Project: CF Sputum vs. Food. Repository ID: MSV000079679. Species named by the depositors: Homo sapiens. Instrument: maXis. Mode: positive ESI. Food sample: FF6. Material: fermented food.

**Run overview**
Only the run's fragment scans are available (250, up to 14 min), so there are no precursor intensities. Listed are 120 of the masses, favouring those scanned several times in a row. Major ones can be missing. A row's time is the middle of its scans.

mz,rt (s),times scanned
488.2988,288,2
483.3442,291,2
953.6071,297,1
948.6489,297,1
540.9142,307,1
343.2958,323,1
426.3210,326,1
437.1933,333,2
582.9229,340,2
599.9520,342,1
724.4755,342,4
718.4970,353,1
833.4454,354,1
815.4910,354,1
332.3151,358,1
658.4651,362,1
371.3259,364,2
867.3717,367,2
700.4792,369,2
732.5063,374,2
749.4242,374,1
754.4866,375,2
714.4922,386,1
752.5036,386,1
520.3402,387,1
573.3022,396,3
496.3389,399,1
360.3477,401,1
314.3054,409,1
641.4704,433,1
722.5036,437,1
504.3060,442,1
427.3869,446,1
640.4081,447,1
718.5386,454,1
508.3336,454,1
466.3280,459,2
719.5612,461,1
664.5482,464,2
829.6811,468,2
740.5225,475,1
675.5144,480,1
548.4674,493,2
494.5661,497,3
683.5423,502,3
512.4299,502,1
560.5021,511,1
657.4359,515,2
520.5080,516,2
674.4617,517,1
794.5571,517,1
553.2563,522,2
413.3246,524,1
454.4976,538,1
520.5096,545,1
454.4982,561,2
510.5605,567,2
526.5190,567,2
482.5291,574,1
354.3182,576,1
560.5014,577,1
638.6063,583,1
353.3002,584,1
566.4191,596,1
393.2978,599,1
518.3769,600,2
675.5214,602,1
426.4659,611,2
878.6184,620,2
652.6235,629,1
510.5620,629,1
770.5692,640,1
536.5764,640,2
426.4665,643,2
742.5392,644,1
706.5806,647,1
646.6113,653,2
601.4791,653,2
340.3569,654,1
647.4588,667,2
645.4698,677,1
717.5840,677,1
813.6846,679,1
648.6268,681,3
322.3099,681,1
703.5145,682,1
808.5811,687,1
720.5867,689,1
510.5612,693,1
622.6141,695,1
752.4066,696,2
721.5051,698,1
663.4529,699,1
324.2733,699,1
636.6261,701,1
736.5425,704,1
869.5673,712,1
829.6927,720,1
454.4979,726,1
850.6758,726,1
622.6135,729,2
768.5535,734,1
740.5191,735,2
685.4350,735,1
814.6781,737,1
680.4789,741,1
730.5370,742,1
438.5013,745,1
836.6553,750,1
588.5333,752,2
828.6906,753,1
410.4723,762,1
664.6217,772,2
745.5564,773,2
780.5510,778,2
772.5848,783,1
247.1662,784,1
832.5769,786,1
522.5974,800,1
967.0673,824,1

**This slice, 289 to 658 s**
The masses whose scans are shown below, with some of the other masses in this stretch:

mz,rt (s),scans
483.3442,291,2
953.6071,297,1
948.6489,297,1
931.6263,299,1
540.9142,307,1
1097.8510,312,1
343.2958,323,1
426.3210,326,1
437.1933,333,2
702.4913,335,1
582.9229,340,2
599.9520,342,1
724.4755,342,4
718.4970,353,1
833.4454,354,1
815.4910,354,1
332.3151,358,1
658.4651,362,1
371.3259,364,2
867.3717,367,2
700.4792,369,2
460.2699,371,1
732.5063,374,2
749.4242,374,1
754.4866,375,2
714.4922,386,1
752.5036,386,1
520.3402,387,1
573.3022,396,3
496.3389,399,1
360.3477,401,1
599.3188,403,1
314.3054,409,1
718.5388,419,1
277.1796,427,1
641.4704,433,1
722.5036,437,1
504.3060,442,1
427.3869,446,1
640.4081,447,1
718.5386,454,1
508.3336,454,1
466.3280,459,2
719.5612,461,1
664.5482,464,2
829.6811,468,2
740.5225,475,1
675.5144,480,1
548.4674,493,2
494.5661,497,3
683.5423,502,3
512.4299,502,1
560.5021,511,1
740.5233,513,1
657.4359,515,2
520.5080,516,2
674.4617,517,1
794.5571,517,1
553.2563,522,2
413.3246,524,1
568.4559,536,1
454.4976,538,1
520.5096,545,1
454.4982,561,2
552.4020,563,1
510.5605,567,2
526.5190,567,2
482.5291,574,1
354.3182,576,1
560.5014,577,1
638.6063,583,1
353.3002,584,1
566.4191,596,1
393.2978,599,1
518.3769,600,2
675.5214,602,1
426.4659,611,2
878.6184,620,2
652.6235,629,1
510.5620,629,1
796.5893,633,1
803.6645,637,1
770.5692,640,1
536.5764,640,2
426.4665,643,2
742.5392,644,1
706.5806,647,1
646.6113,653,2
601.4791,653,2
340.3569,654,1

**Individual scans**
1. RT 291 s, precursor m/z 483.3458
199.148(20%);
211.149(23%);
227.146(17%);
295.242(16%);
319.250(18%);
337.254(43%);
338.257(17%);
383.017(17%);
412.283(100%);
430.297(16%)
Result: Likely glycocholic acid, CC(CCC(=O)NCC(=O)O)C1CCC2C3C(O)CC4CC(O)CCC4(C)C3CC(O)C12C or a close isomer (C26H43NO6, [M+NH4]+). Confidence 0.84. Likely class: Steroids and steroid derivatives. A better scan would help confirm this.
Structure candidates for C26H43NO6 [M+NH4]+, most likely first: glycocholic acid, CC(CCC(=O)NCC(=O)O)C1CCC2C3C(O)CC4CC(O)CCC4(C)C3CC(O)C12C, p=21% | CC(CCC(=O)NCC(=O)O)C1CCC2C3CC(O)C4C(O)CCCC4(C)C3CC(O)C12C, p=10% | CC(CCC(=O)NCC(=O)O)C1CCC2C3CC(O)C4CC(O)CCC4(C)C3CC(O)C12C, p=10% | glycohyocholic acid, CC(CCC(=O)NCC(=O)O)C1CCC2C3C(O)C(O)C4CC(O)CCC4(C)C3CCC12C, p=7% | CC(CCC(=O)NCOC=O)C1CCC2C3C(O)CC4CC(O)CCC4(C)C3CC(O)C12C, p=6% | not listed, p=46%
Assigned peaks: 430.297: C26H40NO4+ | 337.254: C24H33O+ | 319.250: C17H35O5+ | 211.149: C16H19+ | 199.148: C15H19+

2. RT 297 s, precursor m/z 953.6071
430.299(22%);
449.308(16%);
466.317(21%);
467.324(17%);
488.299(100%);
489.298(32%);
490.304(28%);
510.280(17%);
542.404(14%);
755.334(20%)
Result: Ion formula probably C52H86N2NaO12+. Confidence 0.81.
Assigned peaks: 488.299: C26H43NNaO6+ | 466.317: C26H44NO6+ | 430.299: C29H38N2O+•

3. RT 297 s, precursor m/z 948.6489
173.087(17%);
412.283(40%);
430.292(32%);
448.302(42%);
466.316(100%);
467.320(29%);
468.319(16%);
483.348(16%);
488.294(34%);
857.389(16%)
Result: Ion formula probably C52H90N3O12+. This ion alone may not settle the call. Confidence 0.87.
Assigned peaks: 483.348: C31H47O4+ | 466.316: C26H44NO6+ | 430.292: C21H40N3O6+

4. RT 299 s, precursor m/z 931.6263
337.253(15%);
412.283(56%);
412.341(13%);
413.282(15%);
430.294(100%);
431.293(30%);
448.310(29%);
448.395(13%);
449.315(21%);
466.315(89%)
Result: Ion formula C52H87N2O12+; adduct and structure open. Confidence 1.00. Likely class: Steroids and steroid derivatives.
Assigned peaks: 448.395: C32H50N+ | 448.310: C29H40N2O2+• | 413.282: C25H37N2O3+ | 412.341: C24H46NO4+ | 337.253: C24H33O+

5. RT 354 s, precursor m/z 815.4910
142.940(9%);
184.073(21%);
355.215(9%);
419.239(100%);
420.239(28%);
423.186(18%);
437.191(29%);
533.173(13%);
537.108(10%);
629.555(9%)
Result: Ion formula probably C44H72NaO12+. Confidence 0.78.
Assigned peaks: 419.239: C31H31O+

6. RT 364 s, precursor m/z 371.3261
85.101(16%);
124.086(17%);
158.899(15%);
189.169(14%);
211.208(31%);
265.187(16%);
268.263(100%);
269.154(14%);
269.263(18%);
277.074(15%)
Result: Ion formula C21H43N2O3+; adduct and structure open. Some main peaks are unassigned, so the spectrum may be mixed.

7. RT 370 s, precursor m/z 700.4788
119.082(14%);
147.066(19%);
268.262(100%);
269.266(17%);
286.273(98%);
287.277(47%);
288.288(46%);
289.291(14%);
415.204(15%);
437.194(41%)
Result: Small ions: 119.082 C4H11N2O2+.

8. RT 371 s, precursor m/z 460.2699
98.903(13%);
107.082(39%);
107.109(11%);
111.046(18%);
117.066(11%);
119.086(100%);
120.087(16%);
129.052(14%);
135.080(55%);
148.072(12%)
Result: Ion formula C26H38NO6+; adduct and structure open. Confidence 0.96.
Assigned peaks: 135.080: C9H11O+ | 119.086: C9H11+

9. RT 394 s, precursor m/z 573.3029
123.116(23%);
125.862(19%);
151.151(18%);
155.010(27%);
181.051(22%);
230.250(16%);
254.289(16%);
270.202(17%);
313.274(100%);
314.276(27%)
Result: A weak lead: LPI 16:0, C25H49O12P, [M+H]+.

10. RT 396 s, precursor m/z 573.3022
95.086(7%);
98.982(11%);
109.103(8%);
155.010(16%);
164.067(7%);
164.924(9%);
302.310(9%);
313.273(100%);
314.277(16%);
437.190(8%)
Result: A weak lead: LPI 16:0, C25H49O12P, [M+H]+. A better scan would help confirm this. Confidence 0.53.
Assigned peaks: 313.273: C19H37O3+ | 95.086: C7H11+

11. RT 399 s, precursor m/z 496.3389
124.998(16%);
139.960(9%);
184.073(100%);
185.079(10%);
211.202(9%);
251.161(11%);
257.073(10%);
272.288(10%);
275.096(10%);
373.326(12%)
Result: Ion formula C24H51NO7P+; adduct and structure open. Confidence 0.98.

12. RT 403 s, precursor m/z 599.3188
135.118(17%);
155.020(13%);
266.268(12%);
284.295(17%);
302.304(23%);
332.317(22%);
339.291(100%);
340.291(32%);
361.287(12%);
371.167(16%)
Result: Ion formula probably C27H52O12P+. A better scan would help confirm this.

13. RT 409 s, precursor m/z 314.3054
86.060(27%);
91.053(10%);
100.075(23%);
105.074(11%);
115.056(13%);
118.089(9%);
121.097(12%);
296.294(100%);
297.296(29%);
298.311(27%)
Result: Ion formula C19H40NO2+; adduct and structure open. Confidence 0.99.
Assigned peaks: 296.294: C19H38NO+ | 86.060: C4H8NO+

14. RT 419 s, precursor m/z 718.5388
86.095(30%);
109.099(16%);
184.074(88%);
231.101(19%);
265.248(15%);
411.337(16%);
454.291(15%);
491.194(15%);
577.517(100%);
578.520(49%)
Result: Ion formula C39H77NO8P+; adduct and structure open.

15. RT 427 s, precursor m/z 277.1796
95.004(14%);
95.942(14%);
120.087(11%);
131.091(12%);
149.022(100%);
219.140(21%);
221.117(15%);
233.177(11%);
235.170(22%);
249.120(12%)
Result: Ion formula probably C17H25O3+.

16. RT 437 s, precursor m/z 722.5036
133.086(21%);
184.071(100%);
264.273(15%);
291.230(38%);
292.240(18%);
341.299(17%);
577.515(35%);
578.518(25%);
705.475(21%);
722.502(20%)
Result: Small ions: 133.086 C6H13O3+.

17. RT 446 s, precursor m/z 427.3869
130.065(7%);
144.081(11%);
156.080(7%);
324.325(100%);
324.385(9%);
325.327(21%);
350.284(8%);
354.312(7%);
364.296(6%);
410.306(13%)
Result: Ion formula probably C25H51N2O3+. A better scan would help confirm this.

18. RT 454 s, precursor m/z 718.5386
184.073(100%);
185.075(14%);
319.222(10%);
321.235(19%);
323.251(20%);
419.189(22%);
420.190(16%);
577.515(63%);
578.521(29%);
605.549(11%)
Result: Ion formula C39H77NO8P+; adduct and structure open. Confidence 0.99.
Assigned peaks: 420.190: C19H33O8P+•

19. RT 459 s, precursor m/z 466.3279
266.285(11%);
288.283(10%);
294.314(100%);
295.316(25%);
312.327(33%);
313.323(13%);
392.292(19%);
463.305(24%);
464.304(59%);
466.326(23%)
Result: A weak lead: LPE O-18:1, C23H48NO6P, [M+H]+. Confidence 0.57.
Assigned peaks: 466.326: precursor | 392.292: C20H43NO4P+ | 312.327: C20H42NO+ | 294.314: C20H40N+ | 266.285: C18H36N+

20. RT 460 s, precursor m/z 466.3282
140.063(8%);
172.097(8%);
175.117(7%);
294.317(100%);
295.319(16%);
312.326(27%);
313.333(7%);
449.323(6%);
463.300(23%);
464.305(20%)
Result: Likely the lipid LPE O-18:1 (C23H48NO6P, [M+H]+). Confidence 0.74.
Assigned peaks: 312.326: C20H42NO+ | 294.317: C20H40N+ | 172.097: C8H14NO3+

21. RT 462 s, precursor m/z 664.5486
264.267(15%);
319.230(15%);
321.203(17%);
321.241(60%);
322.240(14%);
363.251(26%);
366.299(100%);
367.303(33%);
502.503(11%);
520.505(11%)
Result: Ion formula probably C38H75NNaO6+. This ion alone may not settle the call. Confidence 0.61.
Assigned peaks: 520.505: C32H67NNaO2+ | 366.299: C20H41NNaO3+ | 363.251: C20H36NaO4+ | 321.241: C18H34NaO3+ | 321.203: C17H30NaO4+

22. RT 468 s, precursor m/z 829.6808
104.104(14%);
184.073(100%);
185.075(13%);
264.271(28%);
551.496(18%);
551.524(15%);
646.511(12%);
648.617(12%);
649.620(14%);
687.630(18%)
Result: Ion formula probably C47H94N2O7P+. Confidence 0.64.

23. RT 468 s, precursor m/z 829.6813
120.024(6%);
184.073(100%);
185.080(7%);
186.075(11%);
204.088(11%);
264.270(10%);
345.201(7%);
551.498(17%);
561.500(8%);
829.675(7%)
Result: Ion formula probably C47H94N2O7P+. Confidence 0.57.

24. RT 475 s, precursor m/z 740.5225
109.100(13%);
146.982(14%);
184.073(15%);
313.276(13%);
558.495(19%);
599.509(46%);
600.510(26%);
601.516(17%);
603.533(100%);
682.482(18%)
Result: Ion formula C41H75NO8P+; adduct and structure open. Confidence 0.98. Likely class: Glycerophospholipids.
Assigned peaks: 682.482: C38H69NO7P+ | 603.533: C39H71O4+ | 600.510: C35H71NO4P+ | 313.276: C22H35N+• | 109.100: C8H13+

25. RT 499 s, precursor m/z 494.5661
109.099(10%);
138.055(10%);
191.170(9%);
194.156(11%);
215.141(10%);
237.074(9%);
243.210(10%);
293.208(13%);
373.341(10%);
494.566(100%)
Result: Ion formula probably C34H72N+.

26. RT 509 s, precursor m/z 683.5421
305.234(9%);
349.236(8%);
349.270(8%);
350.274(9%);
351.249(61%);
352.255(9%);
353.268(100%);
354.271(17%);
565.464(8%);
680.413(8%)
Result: Ion formula C38H76NaO8+; adduct and structure open. A better scan would help confirm this. Confidence 0.90.
Assigned peaks: 351.249: C19H36NaO4+

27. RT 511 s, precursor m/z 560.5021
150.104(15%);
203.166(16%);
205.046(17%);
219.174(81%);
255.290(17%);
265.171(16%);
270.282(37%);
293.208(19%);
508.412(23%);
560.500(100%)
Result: Ion formula C34H67NNaO3+; adduct and structure open. This ion alone may not settle the call.

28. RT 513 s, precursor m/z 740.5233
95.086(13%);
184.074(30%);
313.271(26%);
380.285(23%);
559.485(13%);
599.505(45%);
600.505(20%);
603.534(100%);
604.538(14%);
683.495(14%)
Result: Ion formula C41H75NO8P+; adduct and structure open. Confidence 0.98. Likely class: Glycerophospholipids.
Assigned peaks: 603.534: C39H71O4+ | 599.505: C39H67O4+ | 95.086: C7H11+

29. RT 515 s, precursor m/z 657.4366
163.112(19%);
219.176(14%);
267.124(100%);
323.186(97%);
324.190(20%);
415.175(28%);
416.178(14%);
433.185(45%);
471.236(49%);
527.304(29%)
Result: Tentatively CC(C)(C)c1cc(CCC(=O)OCC(CO)(CO)COC(=O)CCc2cc(C(C)(C)C)c(O)c(C(C)(C)C)c2)cc(C(C)(C)C)c1O (C39H60O8, [M+H]+). Confidence 0.62. Likely class: Benzene and substituted derivatives.
Structure candidates for C39H60O8 [M+H]+, most likely first: CC(C)(C)c1cc(CCC(=O)OCC(CO)(CO)COC(=O)CCc2cc(C(C)(C)C)c(O)c(C(C)(C)C)c2)cc(C(C)(C)C)c1O, p=62% | CC(C)(C)c1cc(CCC(=O)OCC(C)(COC(=O)CCc2cc(C(C)(C)C)c(O)c(C(C)(C)C)c2)C(O)O)cc(C(C)(C)C)c1O, p=7% | not listed, p=31%
Assigned peaks: 471.236: C27H35O7+ | 433.185: C23H29O8+ | 415.175: C23H27O7+ | 323.186: C18H27O5+ | 267.124: C14H19O5+ | 219.176: C15H23O+ | 163.112: C11H15O+

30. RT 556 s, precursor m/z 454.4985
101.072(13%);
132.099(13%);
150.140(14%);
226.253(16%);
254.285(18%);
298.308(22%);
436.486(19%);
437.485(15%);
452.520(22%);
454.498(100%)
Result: Ion formula probably C30H64NO+.

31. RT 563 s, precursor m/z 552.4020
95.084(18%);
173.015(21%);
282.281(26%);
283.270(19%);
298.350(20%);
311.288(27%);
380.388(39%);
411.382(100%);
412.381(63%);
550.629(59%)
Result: Ion formula probably C28H59NO7P+.

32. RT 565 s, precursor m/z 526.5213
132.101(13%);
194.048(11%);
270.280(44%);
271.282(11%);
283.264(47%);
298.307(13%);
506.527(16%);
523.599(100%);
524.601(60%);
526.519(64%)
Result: No annotation.

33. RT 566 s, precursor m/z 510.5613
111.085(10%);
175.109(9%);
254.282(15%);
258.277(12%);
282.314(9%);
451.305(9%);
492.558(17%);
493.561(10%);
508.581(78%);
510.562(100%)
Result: Ion formula probably C34H72NO+. A better scan would help confirm this.

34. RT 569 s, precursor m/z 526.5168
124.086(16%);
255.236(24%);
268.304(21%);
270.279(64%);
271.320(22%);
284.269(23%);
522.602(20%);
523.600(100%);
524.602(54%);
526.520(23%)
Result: No confident match or formula.

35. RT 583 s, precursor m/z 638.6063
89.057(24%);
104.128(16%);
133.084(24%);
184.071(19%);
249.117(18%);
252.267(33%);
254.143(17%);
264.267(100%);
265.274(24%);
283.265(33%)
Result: Ion formula probably C40H80NO4+. Some main peaks are unassigned, so the spectrum may be mixed.

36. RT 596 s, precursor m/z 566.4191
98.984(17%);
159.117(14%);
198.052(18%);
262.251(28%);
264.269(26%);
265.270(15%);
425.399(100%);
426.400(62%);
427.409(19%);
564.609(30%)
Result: Fragments are those of a lysophosphatidylethanolamine. Mass fits LPE 24:0, C29H60NO7P, as [M+H]+.
Assigned peaks: 425.399: C27H53O3+ | 198.052: C5H13NO5P+ | 159.117: C12H15+ | 98.984: H4O4P+

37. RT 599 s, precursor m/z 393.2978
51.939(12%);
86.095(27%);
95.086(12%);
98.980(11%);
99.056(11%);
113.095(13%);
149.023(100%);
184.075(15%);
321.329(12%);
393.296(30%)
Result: Small ions: 99.056 C4H7N2O+, 95.086 C7H11+.

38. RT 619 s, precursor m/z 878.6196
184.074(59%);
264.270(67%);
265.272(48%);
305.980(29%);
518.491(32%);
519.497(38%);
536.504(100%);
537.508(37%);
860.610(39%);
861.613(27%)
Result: Losses from the precursor: H2O to 860.610.

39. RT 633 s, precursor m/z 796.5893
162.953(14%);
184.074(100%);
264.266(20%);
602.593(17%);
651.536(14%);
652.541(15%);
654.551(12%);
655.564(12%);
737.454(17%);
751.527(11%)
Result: The ion is best explained as C45H83NO8P+.
Assigned peaks: 751.527: C43H76O8P+ | 655.564: C43H75O4+

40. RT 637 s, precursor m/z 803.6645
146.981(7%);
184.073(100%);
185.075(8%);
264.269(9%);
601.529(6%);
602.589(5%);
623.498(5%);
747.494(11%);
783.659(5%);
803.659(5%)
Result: Ion formula probably C45H92N2O7P+. Confidence 0.74.
Assigned peaks: 803.659: precursor | 602.589: C40H76NO2+

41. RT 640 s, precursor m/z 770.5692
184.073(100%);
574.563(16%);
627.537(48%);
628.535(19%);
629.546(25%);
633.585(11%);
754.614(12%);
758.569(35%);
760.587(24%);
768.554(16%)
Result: Ion formula probably C43H81NO8P+. Confidence 0.87. Likely class: Glycerophospholipids.
Assigned peaks: 633.585: C41H77O4+ | 627.537: C41H71O4+

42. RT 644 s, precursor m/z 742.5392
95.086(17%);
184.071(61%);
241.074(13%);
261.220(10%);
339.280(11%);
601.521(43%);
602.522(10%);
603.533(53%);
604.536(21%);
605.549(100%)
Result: Ion formula C41H77NO8P+; adduct and structure open. Confidence 0.99. Likely class: Glycerophospholipids.
Assigned peaks: 605.549: C39H73O4+ | 603.533: C39H71O4+ | 601.521: C39H69O4+ | 241.074: C14H11NO3+• | 95.086: C7H11+

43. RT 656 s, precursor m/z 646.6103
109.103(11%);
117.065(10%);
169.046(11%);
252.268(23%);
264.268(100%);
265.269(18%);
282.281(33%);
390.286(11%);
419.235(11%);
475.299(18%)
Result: Cer 18:1;O2/24:2, C42H79NO3, [M+H]+; ceramide by its class-specific fragments.
Assigned peaks: 282.281: C18H36NO+ | 252.268: C17H34N+

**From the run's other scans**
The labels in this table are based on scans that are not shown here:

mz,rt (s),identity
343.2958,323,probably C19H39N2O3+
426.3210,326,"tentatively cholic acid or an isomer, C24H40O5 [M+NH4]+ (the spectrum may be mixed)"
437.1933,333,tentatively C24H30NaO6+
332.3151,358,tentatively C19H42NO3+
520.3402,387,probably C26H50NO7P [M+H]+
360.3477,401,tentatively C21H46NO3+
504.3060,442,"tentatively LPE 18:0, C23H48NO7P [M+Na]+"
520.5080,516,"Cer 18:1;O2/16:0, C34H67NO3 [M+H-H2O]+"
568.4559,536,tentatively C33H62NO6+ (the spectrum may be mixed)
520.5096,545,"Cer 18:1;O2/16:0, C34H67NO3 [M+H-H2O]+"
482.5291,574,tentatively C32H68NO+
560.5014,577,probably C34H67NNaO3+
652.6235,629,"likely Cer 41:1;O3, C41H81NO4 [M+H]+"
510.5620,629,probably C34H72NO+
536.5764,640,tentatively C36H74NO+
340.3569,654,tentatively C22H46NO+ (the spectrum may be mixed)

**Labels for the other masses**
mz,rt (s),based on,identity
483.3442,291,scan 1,"likely glycocholic acid or an isomer, C26H43NO6 [M+NH4]+"
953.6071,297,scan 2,tentatively C52H86N2NaO12+
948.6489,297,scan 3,tentatively C52H90N3O12+
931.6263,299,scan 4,C52H87N2O12+
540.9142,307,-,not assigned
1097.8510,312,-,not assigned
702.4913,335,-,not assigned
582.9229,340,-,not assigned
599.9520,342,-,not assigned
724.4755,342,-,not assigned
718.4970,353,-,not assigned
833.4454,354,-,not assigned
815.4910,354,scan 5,tentatively C44H72NaO12+
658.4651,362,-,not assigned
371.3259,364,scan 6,probably C21H43N2O3+ (the spectrum may be mixed)
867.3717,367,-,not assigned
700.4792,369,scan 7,not assigned
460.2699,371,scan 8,C26H38NO6+
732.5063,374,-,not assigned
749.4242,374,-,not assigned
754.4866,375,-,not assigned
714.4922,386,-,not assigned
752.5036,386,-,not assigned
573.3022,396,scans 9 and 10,"tentatively LPI 16:0, C25H49O12P [M+H]+"
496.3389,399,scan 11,C24H51NO7P+
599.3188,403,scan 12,tentatively C27H52O12P+
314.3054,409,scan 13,C19H40NO2+
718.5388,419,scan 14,probably C39H77NO8P+
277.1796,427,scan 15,tentatively C17H25O3+
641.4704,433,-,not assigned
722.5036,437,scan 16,not assigned
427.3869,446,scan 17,tentatively C25H51N2O3+
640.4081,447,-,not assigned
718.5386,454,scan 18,C39H77NO8P+
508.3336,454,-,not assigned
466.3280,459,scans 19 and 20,"likely LPE O-18:1, C23H48NO6P [M+H]+"
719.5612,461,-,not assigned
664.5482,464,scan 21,tentatively C38H75NNaO6+
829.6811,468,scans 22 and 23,tentatively C47H94N2O7P+
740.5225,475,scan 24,C41H75NO8P+
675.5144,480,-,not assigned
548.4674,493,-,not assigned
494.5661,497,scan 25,tentatively C34H72N+
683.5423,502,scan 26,probably C38H76NaO8+
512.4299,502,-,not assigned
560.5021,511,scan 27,probably C34H67NNaO3+
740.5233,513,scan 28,C41H75NO8P+
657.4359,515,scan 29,"tentatively CC(C)(C)c1cc(CCC(=O)OCC(CO)(CO)COC(=O)CCc2cc(C(C)(C)C)c(O)c(C(C)(C)C)c2)cc(C(C)(C)C)c1O, C39H60O8 [M+H]+, usually a lab contaminant"
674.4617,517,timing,"probably [M+NH4]+ of the molecule that gives 657.4359 (C39H60O8), usually a lab contaminant"
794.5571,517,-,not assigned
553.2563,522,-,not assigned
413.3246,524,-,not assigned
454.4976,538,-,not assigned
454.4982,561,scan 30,tentatively C30H64NO+
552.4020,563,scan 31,tentatively C28H59NO7P+
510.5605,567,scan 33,tentatively C34H72NO+
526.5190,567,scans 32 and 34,not assigned
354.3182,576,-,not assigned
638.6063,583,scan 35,tentatively C40H80NO4+ (the spectrum may be mixed)
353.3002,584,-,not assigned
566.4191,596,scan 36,"LPE 24:0, C29H60NO7P [M+H]+"
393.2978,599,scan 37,not assigned
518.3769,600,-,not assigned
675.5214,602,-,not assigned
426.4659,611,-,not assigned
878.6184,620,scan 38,not assigned
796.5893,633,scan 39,C45H83NO8P+
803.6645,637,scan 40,tentatively C45H92N2O7P+
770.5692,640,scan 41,tentatively C43H81NO8P+
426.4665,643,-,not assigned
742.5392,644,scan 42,C41H77NO8P+
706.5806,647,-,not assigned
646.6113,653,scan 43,"Cer 18:1;O2/24:2, C42H79NO3 [M+H]+"
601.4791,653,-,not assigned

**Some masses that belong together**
- At 515 s, 2 masses probably come from one molecule, tentatively CC(C)(C)c1cc(CCC(=O)OCC(CO)(CO)COC(=O)CCc2cc(C(C)(C)C)c(O)c(C(C)(C)C)c2)cc(C(C)(C)C)c1O (C39H60O8), usually a lab contaminant: 657.4359 [M+H]+ and 674.4617 [M+NH4]+.